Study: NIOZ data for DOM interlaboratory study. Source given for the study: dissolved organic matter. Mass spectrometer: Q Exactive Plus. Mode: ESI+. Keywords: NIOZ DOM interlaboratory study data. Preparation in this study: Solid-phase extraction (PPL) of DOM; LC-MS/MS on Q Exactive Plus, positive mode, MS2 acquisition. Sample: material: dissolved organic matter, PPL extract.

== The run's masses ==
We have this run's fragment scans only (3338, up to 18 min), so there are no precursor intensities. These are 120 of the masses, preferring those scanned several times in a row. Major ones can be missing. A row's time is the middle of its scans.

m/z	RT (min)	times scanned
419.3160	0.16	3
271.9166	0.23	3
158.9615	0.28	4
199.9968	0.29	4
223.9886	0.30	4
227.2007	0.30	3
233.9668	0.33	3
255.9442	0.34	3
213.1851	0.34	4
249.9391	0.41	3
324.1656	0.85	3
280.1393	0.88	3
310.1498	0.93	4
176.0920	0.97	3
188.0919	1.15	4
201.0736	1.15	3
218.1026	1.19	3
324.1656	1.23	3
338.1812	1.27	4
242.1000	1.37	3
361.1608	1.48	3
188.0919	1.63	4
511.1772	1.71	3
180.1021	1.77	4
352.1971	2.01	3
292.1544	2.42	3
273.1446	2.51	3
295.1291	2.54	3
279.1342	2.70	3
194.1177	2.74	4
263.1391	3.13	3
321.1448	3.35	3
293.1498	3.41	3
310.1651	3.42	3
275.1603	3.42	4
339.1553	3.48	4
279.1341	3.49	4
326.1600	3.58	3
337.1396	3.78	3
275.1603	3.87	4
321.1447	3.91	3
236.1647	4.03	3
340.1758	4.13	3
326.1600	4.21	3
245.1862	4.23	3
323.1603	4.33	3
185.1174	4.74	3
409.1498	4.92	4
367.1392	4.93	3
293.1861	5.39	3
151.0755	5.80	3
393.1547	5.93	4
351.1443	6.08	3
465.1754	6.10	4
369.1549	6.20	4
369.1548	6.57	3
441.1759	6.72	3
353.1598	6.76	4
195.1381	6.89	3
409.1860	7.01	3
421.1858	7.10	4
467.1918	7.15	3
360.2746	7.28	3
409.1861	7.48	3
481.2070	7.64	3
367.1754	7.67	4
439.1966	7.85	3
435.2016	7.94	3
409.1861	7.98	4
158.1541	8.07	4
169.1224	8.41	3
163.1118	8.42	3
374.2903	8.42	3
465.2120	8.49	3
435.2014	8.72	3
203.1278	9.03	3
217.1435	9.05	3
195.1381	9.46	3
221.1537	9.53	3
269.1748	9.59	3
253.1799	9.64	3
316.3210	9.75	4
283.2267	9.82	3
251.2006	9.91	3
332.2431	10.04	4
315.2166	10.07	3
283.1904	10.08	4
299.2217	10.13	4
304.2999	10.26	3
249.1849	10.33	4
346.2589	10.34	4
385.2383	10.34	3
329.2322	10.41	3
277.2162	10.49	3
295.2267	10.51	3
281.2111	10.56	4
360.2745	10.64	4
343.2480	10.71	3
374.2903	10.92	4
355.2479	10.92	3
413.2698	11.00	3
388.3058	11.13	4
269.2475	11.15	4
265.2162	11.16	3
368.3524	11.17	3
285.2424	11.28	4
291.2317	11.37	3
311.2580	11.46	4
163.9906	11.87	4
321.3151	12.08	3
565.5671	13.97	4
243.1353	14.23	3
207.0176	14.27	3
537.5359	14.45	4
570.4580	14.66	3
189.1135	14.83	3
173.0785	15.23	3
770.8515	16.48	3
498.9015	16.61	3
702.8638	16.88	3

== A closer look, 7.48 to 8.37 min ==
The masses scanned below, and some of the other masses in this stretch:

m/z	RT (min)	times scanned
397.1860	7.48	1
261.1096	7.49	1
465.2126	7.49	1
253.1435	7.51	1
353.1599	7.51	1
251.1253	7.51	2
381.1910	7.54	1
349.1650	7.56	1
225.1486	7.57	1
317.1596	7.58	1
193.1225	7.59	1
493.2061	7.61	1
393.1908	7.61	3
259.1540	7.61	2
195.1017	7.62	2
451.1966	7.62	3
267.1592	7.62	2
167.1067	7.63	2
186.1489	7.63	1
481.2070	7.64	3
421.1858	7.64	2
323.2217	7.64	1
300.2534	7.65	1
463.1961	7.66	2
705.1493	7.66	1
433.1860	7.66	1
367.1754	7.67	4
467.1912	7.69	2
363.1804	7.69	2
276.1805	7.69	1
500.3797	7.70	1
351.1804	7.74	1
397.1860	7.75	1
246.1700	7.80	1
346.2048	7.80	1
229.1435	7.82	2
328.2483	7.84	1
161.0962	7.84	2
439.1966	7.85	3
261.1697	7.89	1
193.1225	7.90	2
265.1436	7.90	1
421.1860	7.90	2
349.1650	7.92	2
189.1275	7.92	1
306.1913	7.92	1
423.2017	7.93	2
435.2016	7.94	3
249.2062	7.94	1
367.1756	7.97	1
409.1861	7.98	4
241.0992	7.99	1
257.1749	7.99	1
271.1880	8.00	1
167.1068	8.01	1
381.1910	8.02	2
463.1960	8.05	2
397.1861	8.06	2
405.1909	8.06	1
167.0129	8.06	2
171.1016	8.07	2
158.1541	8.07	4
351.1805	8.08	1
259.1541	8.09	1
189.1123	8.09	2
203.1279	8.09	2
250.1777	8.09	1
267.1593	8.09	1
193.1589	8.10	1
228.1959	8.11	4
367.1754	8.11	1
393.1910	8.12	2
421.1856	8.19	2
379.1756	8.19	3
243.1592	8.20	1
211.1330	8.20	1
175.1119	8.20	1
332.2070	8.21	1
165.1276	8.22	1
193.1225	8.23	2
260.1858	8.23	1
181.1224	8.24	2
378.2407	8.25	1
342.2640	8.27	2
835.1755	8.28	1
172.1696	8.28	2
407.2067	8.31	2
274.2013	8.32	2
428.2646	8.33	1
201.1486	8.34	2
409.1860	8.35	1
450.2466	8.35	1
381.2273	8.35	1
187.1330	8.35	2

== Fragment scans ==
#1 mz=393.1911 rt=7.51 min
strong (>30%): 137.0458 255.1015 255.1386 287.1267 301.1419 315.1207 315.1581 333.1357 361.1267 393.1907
Tentative composition C21H29O7+.

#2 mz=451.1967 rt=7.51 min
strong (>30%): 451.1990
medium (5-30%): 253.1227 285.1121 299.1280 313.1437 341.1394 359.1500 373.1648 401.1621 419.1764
C23H31O9+; most likely C23H30O9 as [M+H]+. No structure assigned. Confidence 0.83.
Fragment ions: 451.1990 = C23H31O9+ precursor; 373.1648 = C21H25O6+ (loss of C2H6O3); 359.1500 = C20H23O6+ (loss of C3H8O3); 341.1394 = C20H21O5+; 313.1437 = C19H21O4+; 299.1280 = C18H19O4+; 285.1121 = C17H17O4+; 253.1227 = C17H17O2+

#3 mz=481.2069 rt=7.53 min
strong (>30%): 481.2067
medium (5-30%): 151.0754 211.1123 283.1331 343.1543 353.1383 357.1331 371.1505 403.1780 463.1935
Ion formula C24H33O10+; adduct and structure open. This ion alone may not settle the call. Confidence 0.91.
Fragment ions: 481.2067 = C24H33O10+ precursor; 371.1505 = C21H23O6+; 343.1543 = C20H23O5+; 283.1331 = C18H19O3+; 211.1123 = C15H15O+; 151.0754 = C9H11O2+

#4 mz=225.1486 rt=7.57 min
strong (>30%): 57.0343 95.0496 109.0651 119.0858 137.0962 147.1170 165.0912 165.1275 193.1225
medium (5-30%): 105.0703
C13H21O3+; most likely C13H20O3 as [M+H]+. No structure assigned. Confidence 1.00.
Fragment ions: 193.1225 = C12H17O2+ (loss of CH4O); 165.1275 = C11H17O+ (loss of C2H4O2); 165.0912 = C10H13O2+ (loss of C3H8O); 147.1170 = C11H15+ (loss of C2H6O3); 137.0962 = C9H13O+ (loss of C4H8O2); 119.0858 = C9H11+; 109.0651 = C7H9O+; 105.0703 = C8H9+; 95.0496 = C6H7O+; 57.0343 = C3H5O+

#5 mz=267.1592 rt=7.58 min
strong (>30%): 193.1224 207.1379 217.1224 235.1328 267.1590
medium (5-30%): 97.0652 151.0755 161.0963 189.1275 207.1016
Ion formula C15H23O4+; adduct and structure open. Confidence 1.00.
Fragment ions: 267.1590 = C15H23O4+ precursor; 235.1328 = C14H19O3+ (loss of CH4O); 217.1224 = C14H17O2+; 207.1379 = C13H19O2+ (loss of C2H4O2); 207.1016 = C12H15O3+ (loss of C3H8O); 193.1224 = C12H17O2+ (loss of C3H6O2); 189.1275 = C13H17O+ (loss of C2H6O3); 161.0963 = C11H13O+; 151.0755 = C9H11O2+; 97.0652 = C6H9O+

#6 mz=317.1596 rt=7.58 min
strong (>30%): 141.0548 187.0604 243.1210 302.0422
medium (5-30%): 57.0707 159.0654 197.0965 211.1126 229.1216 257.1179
By mass alone: 141.0548 C7H9O3+. No formula scored well. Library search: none.

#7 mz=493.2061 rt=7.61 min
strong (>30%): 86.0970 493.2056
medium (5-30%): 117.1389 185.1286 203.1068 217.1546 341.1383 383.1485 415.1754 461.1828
By mass alone: 117.1389 C6H17N2+, 86.0970 C5H12N+. Commonly read as 86.0970 (leucine or isoleucine immonium), though other structures fit. No formula scored well. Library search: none.

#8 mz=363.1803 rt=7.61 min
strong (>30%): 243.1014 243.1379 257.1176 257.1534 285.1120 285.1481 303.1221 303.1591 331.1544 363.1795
C20H27O6+; most likely C20H26O6 as [M+H]+. No structure assigned. Confidence 0.89.
Fragment ions: 363.1795 = C20H27O6+ precursor; 331.1544 = C19H23O5+ (loss of CH4O); 303.1591 = C18H23O4+ (loss of C2H4O2); 257.1534 = C17H21O2+; 257.1176 = C16H17O3+; 243.1379 = C16H19O2+; 243.1014 = C15H15O3+

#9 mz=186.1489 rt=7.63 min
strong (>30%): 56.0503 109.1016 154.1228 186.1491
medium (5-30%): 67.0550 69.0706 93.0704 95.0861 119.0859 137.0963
Ion formula C10H20NO2+; adduct and structure open. Confidence 1.00.
Fragment ions: 186.1491 = C10H20NO2+ precursor; 154.1228 = C9H16NO+ (loss of CH4O); 137.0963 = C9H13O+; 119.0859 = C9H11+; 109.1016 = C8H13+ (loss of C2H7NO2); 95.0861 = C7H11+ (loss of C3H9NO2); 93.0704 = C7H9+; 69.0706 = C5H9+; 67.0550 = C5H7+; 56.0503 = C3H6N+

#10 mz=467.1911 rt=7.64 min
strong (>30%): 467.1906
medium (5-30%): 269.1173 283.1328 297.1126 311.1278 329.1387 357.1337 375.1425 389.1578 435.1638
Tentative composition C23H31O10+. Confidence 0.87.
Fragment ions: 467.1906 = C23H31O10+ precursor; 357.1337 = C20H21O6+; 329.1387 = C19H21O5+; 283.1328 = C18H19O3+; 269.1173 = C17H17O3+

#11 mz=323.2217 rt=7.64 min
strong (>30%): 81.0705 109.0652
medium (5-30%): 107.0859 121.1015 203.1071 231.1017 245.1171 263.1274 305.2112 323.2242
Ion formula C19H31O4+; adduct and structure open. Confidence 0.98.
Fragment ions: 323.2242 = C19H31O4+ precursor; 305.2112 = C19H29O3+ (loss of H2O); 121.1015 = C9H13+; 109.0652 = C7H9O+; 107.0859 = C8H11+; 81.0705 = C6H9+

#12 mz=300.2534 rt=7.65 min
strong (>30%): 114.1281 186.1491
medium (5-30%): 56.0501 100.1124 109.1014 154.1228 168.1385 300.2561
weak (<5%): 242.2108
Tentative composition C17H34NO3+. Confidence 0.86.
Fragment ions: 300.2561 = C17H34NO3+ precursor; 186.1491 = C10H20NO2+; 168.1385 = C10H18NO+; 154.1228 = C9H16NO+; 114.1281 = C7H16N+; 109.1014 = C8H13+; 100.1124 = C6H14N+; 56.0501 = C3H6N+

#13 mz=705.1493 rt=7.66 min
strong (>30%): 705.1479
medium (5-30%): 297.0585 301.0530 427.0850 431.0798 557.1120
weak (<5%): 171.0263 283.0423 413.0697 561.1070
Tentative composition C26H34NaO21+. Confidence 0.66.
Fragment ions: 705.1479 = C26H34NaO21+ precursor; 561.1070 = C20H26NaO17+; 557.1120 = C21H26NaO16+; 431.0798 = C15H20NaO13+; 427.0850 = C16H20NaO12+; 413.0697 = C15H18NaO12+; 301.0530 = C10H14NaO9+; 297.0585 = C11H14NaO8+; 171.0263 = C5H8NaO5+

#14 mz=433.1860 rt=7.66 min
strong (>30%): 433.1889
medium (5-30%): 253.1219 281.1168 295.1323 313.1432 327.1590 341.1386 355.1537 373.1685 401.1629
C23H29O8+; most likely C23H28O8 as [M+H]+. No structure assigned.

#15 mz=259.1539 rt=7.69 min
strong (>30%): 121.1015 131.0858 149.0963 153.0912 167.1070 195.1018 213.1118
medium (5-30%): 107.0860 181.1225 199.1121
C13H23O5+; most likely C13H22O5 as [M+H]+. No structure assigned. Confidence 0.98.
Fragment ions: 213.1118 = C11H17O4+ (loss of C2H6O); 195.1018 = C11H15O3+; 181.1225 = C11H17O2+ (loss of C2H6O3); 167.1070 = C10H15O2+ (loss of C3H8O3); 153.0912 = C9H13O2+; 149.0963 = C10H13O+; 131.0858 = C10H11+; 121.1015 = C9H13+; 107.0860 = C8H11+

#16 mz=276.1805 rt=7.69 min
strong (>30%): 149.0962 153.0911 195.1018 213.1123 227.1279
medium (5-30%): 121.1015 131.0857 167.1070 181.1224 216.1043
Elutes with scan 15, and together they fit one molecule, C13H22O5, as [M+H]+ there and [M+NH4]+ here. The ion is then C13H26NO5+.
Ranked candidates for C13H22O5 [M+NH4]+: dimethyl 4-oxoundecanedioate, COC(=O)CCCCCCC(=O)CCC(=O)OC 43%; dimethyl 6-oxoundecanedioate, COC(=O)CCCCC(=O)CCCCC(=O)OC 9%; dimethyl 5-oxoundecanedioate, COC(=O)CCCCCC(=O)CCCC(=O)OC 6%; dimethyl 2-(4-oxobutyl)heptanedioate, COC(=O)CCCCC(CCCC=O)C(=O)OC 6%; other 36%
Fragment ions: 227.1279 = C12H19O4+; 213.1123 = C11H17O4+; 195.1018 = C11H15O3+; 181.1224 = C11H17O2+; 167.1070 = C10H15O2+; 149.0962 = C10H13O+; 131.0857 = C10H11+; 121.1015 = C9H13+

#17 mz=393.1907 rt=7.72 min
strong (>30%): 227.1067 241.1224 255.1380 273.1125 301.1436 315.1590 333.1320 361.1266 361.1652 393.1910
C21H29O7+; most likely C21H28O7 as [M+H]+. No structure assigned. Confidence 0.87.
Fragment ions: 393.1910 = C21H29O7+ precursor; 361.1652 = C20H25O6+ (loss of CH4O); 301.1436 = C18H21O4+ (loss of C3H8O3); 273.1125 = C16H17O4+; 255.1380 = C17H19O2+; 241.1224 = C16H17O2+; 227.1067 = C15H15O2+

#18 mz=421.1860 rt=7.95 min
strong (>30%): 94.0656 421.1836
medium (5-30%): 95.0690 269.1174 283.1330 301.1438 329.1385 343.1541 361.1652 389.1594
Losses from the precursor: C2H4O2 to 361.1652. By mass alone: 94.0656 C6H8N+. No formula scored well. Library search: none.

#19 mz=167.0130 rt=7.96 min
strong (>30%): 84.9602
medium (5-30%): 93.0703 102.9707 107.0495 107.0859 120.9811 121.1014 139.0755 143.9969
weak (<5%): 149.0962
Reads as inorganic or metal-containing ion. Confidence 0.80.

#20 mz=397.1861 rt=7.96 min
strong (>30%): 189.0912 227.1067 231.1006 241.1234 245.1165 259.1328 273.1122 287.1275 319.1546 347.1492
Ion formula C20H29O8+; adduct and structure open. Confidence 1.00.
Fragment ions: 347.1492 = C19H23O6+; 319.1546 = C18H23O5+ (loss of C2H6O3); 259.1328 = C16H19O3+; 189.0912 = C12H13O2+

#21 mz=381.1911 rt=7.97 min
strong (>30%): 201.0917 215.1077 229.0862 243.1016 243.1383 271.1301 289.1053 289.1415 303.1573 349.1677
C20H29O7+; most likely C20H28O7 as [M+H]+. No structure assigned.

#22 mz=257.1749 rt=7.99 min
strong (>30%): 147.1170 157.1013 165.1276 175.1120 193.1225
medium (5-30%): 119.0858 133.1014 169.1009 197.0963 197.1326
C14H25O4+; most likely C14H24O4 as [M+H]+. No structure assigned. Confidence 0.82.
Fragment ions: 193.1225 = C12H17O2+; 175.1120 = C12H15O+; 169.1009 = C13H13+; 165.1276 = C11H17O+ (loss of C3H8O3); 157.1013 = C12H13+; 147.1170 = C11H15+; 133.1014 = C10H13+; 119.0858 = C9H11+

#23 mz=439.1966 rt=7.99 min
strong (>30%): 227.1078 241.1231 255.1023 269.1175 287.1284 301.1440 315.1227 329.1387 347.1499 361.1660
Tentative composition C22H31O9+. Confidence 0.90.
Fragment ions: 361.1660 = C20H25O6+ (loss of C2H6O3); 347.1499 = C19H23O6+ (loss of C3H8O3); 329.1387 = C19H21O5+; 301.1440 = C18H21O4+; 287.1284 = C17H19O4+; 241.1231 = C16H17O2+; 227.1078 = C15H15O2+

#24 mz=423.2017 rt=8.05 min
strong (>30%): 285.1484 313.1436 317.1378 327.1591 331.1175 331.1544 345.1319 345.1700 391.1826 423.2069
C22H31O8+; most likely C22H30O8 as [M+H]+. No structure assigned. Confidence 0.86.
Fragment ions: 423.2069 = C22H31O8+ precursor; 345.1700 = C20H25O5+ (loss of C2H6O3); 331.1544 = C19H23O5+ (loss of C3H8O3); 327.1591 = C20H23O4+; 313.1436 = C19H21O4+; 285.1484 = C18H21O3+

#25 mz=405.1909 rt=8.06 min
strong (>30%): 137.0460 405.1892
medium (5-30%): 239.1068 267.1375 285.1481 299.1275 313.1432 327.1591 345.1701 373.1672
Losses from the precursor: C2H4O2 to 345.1701. By mass alone: 137.0460 C5H5N4O+. No formula scored well. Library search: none.

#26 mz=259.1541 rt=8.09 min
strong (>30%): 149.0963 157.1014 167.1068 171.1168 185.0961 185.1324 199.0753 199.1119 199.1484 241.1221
C13H23O5+; most likely C13H22O5 as [M+H]+. No structure assigned. A better scan would help confirm this. Confidence 0.93.
Ranked candidates for C13H22O5 [M+H]+: dimethyl 4-oxoundecanedioate, COC(=O)CCCCCCC(=O)CCC(=O)OC 13%; other 87%
Fragment ions: 167.1068 = C10H15O2+ (loss of C3H8O3); 157.1014 = C12H13+; 149.0963 = C10H13O+

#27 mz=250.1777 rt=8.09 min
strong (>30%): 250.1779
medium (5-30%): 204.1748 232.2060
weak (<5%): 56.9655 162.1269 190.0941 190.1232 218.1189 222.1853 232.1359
Ion formula C13H25NNaO2+; adduct and structure open. This ion alone may not settle the call.

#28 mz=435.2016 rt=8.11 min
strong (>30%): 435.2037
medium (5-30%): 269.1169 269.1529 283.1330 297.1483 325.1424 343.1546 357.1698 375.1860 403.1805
C23H31O8+; most likely C23H30O8 as [M+H]+. No structure assigned.

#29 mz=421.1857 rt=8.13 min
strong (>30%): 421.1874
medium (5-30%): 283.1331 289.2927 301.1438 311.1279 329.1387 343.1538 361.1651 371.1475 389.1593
C22H29O8+; most likely C22H28O8 as [M+H]+. No structure assigned. Confidence 0.85.
Fragment ions: 421.1874 = C22H29O8+ precursor; 361.1651 = C20H25O6+ (loss of C2H4O2); 329.1387 = C19H21O5+ (loss of C3H8O3); 311.1279 = C19H19O4+; 301.1438 = C18H21O4+; 283.1331 = C18H19O3+

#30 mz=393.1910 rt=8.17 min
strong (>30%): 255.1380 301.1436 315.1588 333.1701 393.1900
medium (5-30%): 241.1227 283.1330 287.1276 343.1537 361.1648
C21H29O7+; most likely C21H28O7 as [M+H]+. No structure assigned. Confidence 0.87.
Fragment ions: 393.1900 = C21H29O7+ precursor; 361.1648 = C20H25O6+ (loss of CH4O); 333.1701 = C19H25O5+ (loss of C2H4O2); 301.1436 = C18H21O4+ (loss of C3H8O3); 283.1330 = C18H19O3+; 255.1380 = C17H19O2+; 241.1227 = C16H17O2+

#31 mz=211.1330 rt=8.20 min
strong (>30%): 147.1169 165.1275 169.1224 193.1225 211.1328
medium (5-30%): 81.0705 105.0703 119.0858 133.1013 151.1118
Ion formula C12H19O3+; adduct and structure open. Confidence 1.00.
Fragment ions: 211.1328 = C12H19O3+ precursor; 193.1225 = C12H17O2+ (loss of H2O); 169.1224 = C10H17O2+ (loss of C2H2O); 165.1275 = C11H17O+ (loss of CH2O2); 151.1118 = C10H15O+ (loss of C2H4O2); 147.1169 = C11H15+ (loss of CH2O2 + H2O); 133.1013 = C10H13+ (loss of C2H6O3); 119.0858 = C9H11+ (loss of C3H8O3); 105.0703 = C8H9+; 81.0705 = C6H9+

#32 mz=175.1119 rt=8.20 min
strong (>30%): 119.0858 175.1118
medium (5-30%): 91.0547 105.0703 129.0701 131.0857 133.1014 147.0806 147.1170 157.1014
Ion formula C12H15O+; adduct and structure open. Confidence 1.00.
Fragment ions: 175.1118 = C12H15O+ precursor; 157.1014 = C12H13+ (loss of H2O); 147.1170 = C11H15+ (loss of CO); 147.0806 = C10H11O+ (loss of C2H4); 133.1014 = C10H13+ (loss of C2H2O); 131.0857 = C10H11+ (loss of C2H4O); 129.0701 = C10H9+ (loss of C2H6O); 119.0858 = C9H11+ (loss of C3H4O); 105.0703 = C8H9+ (loss of C4H6O); 91.0547 = C7H7+ (loss of C5H8O)

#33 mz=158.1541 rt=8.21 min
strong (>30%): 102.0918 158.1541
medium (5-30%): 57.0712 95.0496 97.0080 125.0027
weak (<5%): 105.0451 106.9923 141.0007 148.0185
C9H20NO+; most likely C9H19NO as [M+H]+. No structure assigned.

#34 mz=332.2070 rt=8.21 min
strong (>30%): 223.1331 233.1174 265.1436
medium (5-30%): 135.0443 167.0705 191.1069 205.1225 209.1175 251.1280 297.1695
C16H30NO6+; most likely C16H26O6 as [M+NH4]+. No structure assigned. Confidence 1.00.
Fragment ions: 265.1436 = C15H21O4+; 251.1280 = C14H19O4+; 233.1174 = C14H17O3+; 223.1331 = C13H19O3+; 205.1225 = C13H17O2+; 167.0705 = C9H11O3+; 135.0443 = C8H7O2+

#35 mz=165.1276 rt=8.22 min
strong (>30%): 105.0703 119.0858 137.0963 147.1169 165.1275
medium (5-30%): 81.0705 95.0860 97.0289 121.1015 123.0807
Ion formula C11H17O+; adduct and structure open. Confidence 1.00.
Fragment ions: 165.1275 = C11H17O+ precursor; 147.1169 = C11H15+ (loss of H2O); 137.0963 = C9H13O+ (loss of C2H4); 123.0807 = C8H11O+ (loss of C3H6); 121.1015 = C9H13+ (loss of C2H4O); 119.0858 = C9H11+ (loss of C2H6O); 105.0703 = C8H9+ (loss of C3H8O); 95.0860 = C7H11+ (loss of C4H6O); 81.0705 = C6H9+ (loss of C5H8O)

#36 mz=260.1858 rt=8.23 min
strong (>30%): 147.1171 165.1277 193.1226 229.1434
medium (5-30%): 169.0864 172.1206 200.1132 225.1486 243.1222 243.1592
C13H26NO4+; most likely C13H22O4 as [M+NH4]+. No structure assigned. Confidence 0.98.
Fragment ions: 243.1592 = C13H23O4+ (loss of NH3); 229.1434 = C12H21O4+ (loss of CH5N); 225.1486 = C13H21O3+ (loss of H2O + NH3); 193.1226 = C12H17O2+; 165.1277 = C11H17O+; 147.1171 = C11H15+

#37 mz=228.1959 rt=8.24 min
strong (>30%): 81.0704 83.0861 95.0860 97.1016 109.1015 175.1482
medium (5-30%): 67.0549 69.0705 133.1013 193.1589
Ion formula C13H26NO2+; adduct and structure open. Confidence 1.00. Likely class: Fatty Acyls.
Fragment ions: 193.1589 = C13H21O+ (loss of H2O + NH3); 175.1482 = C13H19+ (loss of 2 H2O + NH3); 133.1013 = C10H13+; 109.1015 = C8H13+; 97.1016 = C7H13+; 95.0860 = C7H11+; 83.0861 = C6H11+; 81.0704 = C6H9+; 69.0705 = C5H9+; 67.0549 = C5H7+

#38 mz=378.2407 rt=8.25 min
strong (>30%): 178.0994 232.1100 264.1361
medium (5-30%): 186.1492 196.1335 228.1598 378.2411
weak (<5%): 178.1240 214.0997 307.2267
Tentative formulas, best first: C18H37NO5P+, score 0.86. The first would be C18H36NO5P as [M+H]+. Under C18H37NO5P+: assigned ions: 264.1361 C11H23NO4P+, 232.1100 C10H19NO3P+, 196.1335 C11H18NO2+, 186.1492 C10H20NO2+, 178.1240 C11H16NO+. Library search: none.

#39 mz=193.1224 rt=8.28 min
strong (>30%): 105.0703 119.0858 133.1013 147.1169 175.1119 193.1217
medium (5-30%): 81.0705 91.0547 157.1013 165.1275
Ion formula C12H17O2+; adduct and structure open. Confidence 1.00.
Fragment ions: 193.1217 = C12H17O2+ precursor; 175.1119 = C12H15O+ (loss of H2O); 165.1275 = C11H17O+ (loss of CO); 157.1013 = C12H13+ (loss of 2 H2O); 147.1169 = C11H15+ (loss of CH2O2); 133.1013 = C10H13+ (loss of C2H4O2); 119.0858 = C9H11+ (loss of C3H6O2); 105.0703 = C8H9+ (loss of C4H8O2); 91.0547 = C7H7+; 81.0705 = C6H9+

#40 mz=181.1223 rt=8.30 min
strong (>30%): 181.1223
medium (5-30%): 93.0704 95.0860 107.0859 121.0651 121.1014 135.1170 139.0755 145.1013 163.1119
Putatively Dihydroactinidiolide (C11H16O2, [M+H]+): CC1(C)CCCC2(C)OC(=O)C=C12 Regioisomers cannot be ruled out by MS2. (Organoheterocyclic compounds > Benzofurans).
Fragment ions: 181.1223 = C11H17O2+ precursor; 163.1119 = C11H15O+ (loss of H2O); 145.1013 = C11H13+ (loss of 2 H2O); 139.0755 = C8H11O2+ (loss of C3H6); 135.1170 = C10H15+ (loss of CH2O2); 121.1014 = C9H13+ (loss of C2H4O2); 121.0651 = C8H9O+ (loss of C3H8O); 107.0859 = C8H11+ (loss of C3H6O2); 95.0860 = C7H11+ (loss of C4H6O2); 93.0704 = C7H9+ (loss of C4H8O2)

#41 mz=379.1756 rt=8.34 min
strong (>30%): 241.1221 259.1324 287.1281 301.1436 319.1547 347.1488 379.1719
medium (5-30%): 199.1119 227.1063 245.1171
C20H27O7+; most likely C20H26O7 as [M+H]+. No structure assigned. Confidence 0.94.
Fragment ions: 379.1719 = C20H27O7+ precursor; 319.1547 = C18H23O5+ (loss of C2H4O2); 301.1436 = C18H21O4+ (loss of C2H6O3); 287.1281 = C17H19O4+ (loss of C3H8O3); 245.1171 = C15H17O3+; 241.1221 = C16H17O2+; 199.1119 = C14H15O+

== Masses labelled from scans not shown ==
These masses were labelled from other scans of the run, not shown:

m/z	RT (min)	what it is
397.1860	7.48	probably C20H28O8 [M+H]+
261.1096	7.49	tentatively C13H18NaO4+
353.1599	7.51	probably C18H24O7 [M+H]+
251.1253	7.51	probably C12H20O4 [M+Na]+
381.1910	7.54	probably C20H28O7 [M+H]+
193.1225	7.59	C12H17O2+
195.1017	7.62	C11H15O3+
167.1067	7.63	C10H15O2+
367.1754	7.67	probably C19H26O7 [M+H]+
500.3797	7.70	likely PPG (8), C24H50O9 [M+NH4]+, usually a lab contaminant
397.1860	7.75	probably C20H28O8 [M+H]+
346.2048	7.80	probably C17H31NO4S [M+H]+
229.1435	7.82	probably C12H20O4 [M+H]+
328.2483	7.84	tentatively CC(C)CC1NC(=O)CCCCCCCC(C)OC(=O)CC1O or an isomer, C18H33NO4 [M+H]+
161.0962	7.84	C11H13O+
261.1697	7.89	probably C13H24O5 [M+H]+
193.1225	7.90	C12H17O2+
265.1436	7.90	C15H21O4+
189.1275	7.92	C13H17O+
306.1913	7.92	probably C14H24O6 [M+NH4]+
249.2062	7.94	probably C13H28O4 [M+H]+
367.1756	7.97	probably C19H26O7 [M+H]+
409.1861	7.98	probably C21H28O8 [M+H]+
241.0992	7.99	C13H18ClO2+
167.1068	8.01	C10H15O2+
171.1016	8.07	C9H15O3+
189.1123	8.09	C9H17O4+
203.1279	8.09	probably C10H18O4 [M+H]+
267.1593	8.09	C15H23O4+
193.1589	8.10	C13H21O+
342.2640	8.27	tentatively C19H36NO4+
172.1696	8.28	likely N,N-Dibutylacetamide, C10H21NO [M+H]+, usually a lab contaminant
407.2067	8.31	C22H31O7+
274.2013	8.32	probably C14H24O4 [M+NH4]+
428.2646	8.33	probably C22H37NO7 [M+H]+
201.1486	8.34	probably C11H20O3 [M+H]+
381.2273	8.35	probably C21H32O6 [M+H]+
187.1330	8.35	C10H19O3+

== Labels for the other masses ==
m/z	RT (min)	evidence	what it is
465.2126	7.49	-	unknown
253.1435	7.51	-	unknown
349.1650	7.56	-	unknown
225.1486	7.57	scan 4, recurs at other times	probably C13H20O3 [M+H]+ (perhaps background, or a peak's tail)
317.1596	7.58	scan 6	unknown
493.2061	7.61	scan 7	unknown
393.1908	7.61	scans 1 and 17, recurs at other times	probably C21H28O7 [M+H]+ (perhaps background, or a peak's tail)
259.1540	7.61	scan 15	probably C13H22O5 [M+H]+
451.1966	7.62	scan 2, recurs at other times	probably C23H30O9 [M+H]+ (perhaps background, or a peak's tail)
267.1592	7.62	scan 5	C15H23O4+
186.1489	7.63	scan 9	C10H20NO2+
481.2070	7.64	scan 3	probably C24H33O10+
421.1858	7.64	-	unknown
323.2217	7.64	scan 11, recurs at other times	C19H31O4+ (perhaps background, or a peak's tail)
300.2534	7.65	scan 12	tentatively C17H34NO3+
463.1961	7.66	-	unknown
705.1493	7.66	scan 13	tentatively C26H34NaO21+
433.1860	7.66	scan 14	probably C23H28O8 [M+H]+
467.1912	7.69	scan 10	tentatively C23H31O10+
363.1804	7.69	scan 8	probably C20H26O6 [M+H]+
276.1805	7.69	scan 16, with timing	probably [M+NH4]+ of the molecule that gives 259.1540 (C13H22O5)
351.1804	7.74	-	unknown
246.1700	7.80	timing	probably [M+NH4]+ of the molecule that gives 229.1435 (C12H20O4)
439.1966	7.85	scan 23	tentatively C22H31O9+
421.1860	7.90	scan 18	unknown
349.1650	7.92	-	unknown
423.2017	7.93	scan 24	probably C22H30O8 [M+H]+
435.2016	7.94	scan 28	probably C23H30O8 [M+H]+
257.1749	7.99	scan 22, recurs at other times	probably C14H24O4 [M+H]+ (perhaps background, or a peak's tail)
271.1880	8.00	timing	probably [M+Na]+ of the molecule that gives 249.2062 (C13H28O4)
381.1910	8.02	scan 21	probably C20H28O7 [M+H]+
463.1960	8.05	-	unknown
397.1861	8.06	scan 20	C20H29O8+
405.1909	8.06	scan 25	unknown
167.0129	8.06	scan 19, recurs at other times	probably an inorganic or metal-containing ion (perhaps background, or a peak's tail)
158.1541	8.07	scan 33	probably C9H19NO [M+H]+
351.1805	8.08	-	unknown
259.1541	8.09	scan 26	probably C13H22O5 [M+H]+
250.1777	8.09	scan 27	probably C13H25NNaO2+
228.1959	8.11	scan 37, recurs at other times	C13H26NO2+ (perhaps background, or a peak's tail)
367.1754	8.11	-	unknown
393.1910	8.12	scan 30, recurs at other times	probably C21H28O7 [M+H]+ (perhaps background, or a peak's tail)
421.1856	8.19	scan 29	probably C22H28O8 [M+H]+
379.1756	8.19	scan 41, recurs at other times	probably C20H26O7 [M+H]+ (perhaps background, or a peak's tail)
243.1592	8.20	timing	probably [M+H]+ of the molecule that gives 260.1858 (C13H22O4)
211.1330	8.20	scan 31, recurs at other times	C12H19O3+ (perhaps background, or a peak's tail)
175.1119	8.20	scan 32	C12H15O+
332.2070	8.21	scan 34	probably C16H26O6 [M+NH4]+
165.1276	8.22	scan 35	C11H17O+
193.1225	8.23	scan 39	C12H17O2+
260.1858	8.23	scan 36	probably C13H22O4 [M+NH4]+
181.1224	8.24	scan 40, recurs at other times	putatively Dihydroactinidiolide, C11H16O2 [M+H]+ (perhaps background, or a peak's tail)
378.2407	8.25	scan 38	unknown
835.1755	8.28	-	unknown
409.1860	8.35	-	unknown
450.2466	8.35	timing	probably [M+Na]+ of the molecule that gives 428.2646 (C22H37NO7)

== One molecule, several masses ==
- At 7.61 min, 2 masses probably come from one molecule, C13H22O5: 259.1540 [M+H]+ and 276.1805 [M+NH4]+.
- At 7.82 min, 2 masses probably come from one molecule, C12H20O4: 229.1435 [M+H]+ and 246.1700 [M+NH4]+.
- At 7.94 min, 2 masses probably come from one molecule, C13H28O4: 249.2062 [M+H]+ and 271.1880 [M+Na]+.
- At 8.23 min, 2 masses probably come from one molecule, C13H22O4: 260.1858 [M+NH4]+ and 243.1592 [M+H]+.
- At 8.33 min, 2 masses probably come from one molecule, C22H37NO7: 428.2646 [M+H]+ and 450.2466 [M+Na]+.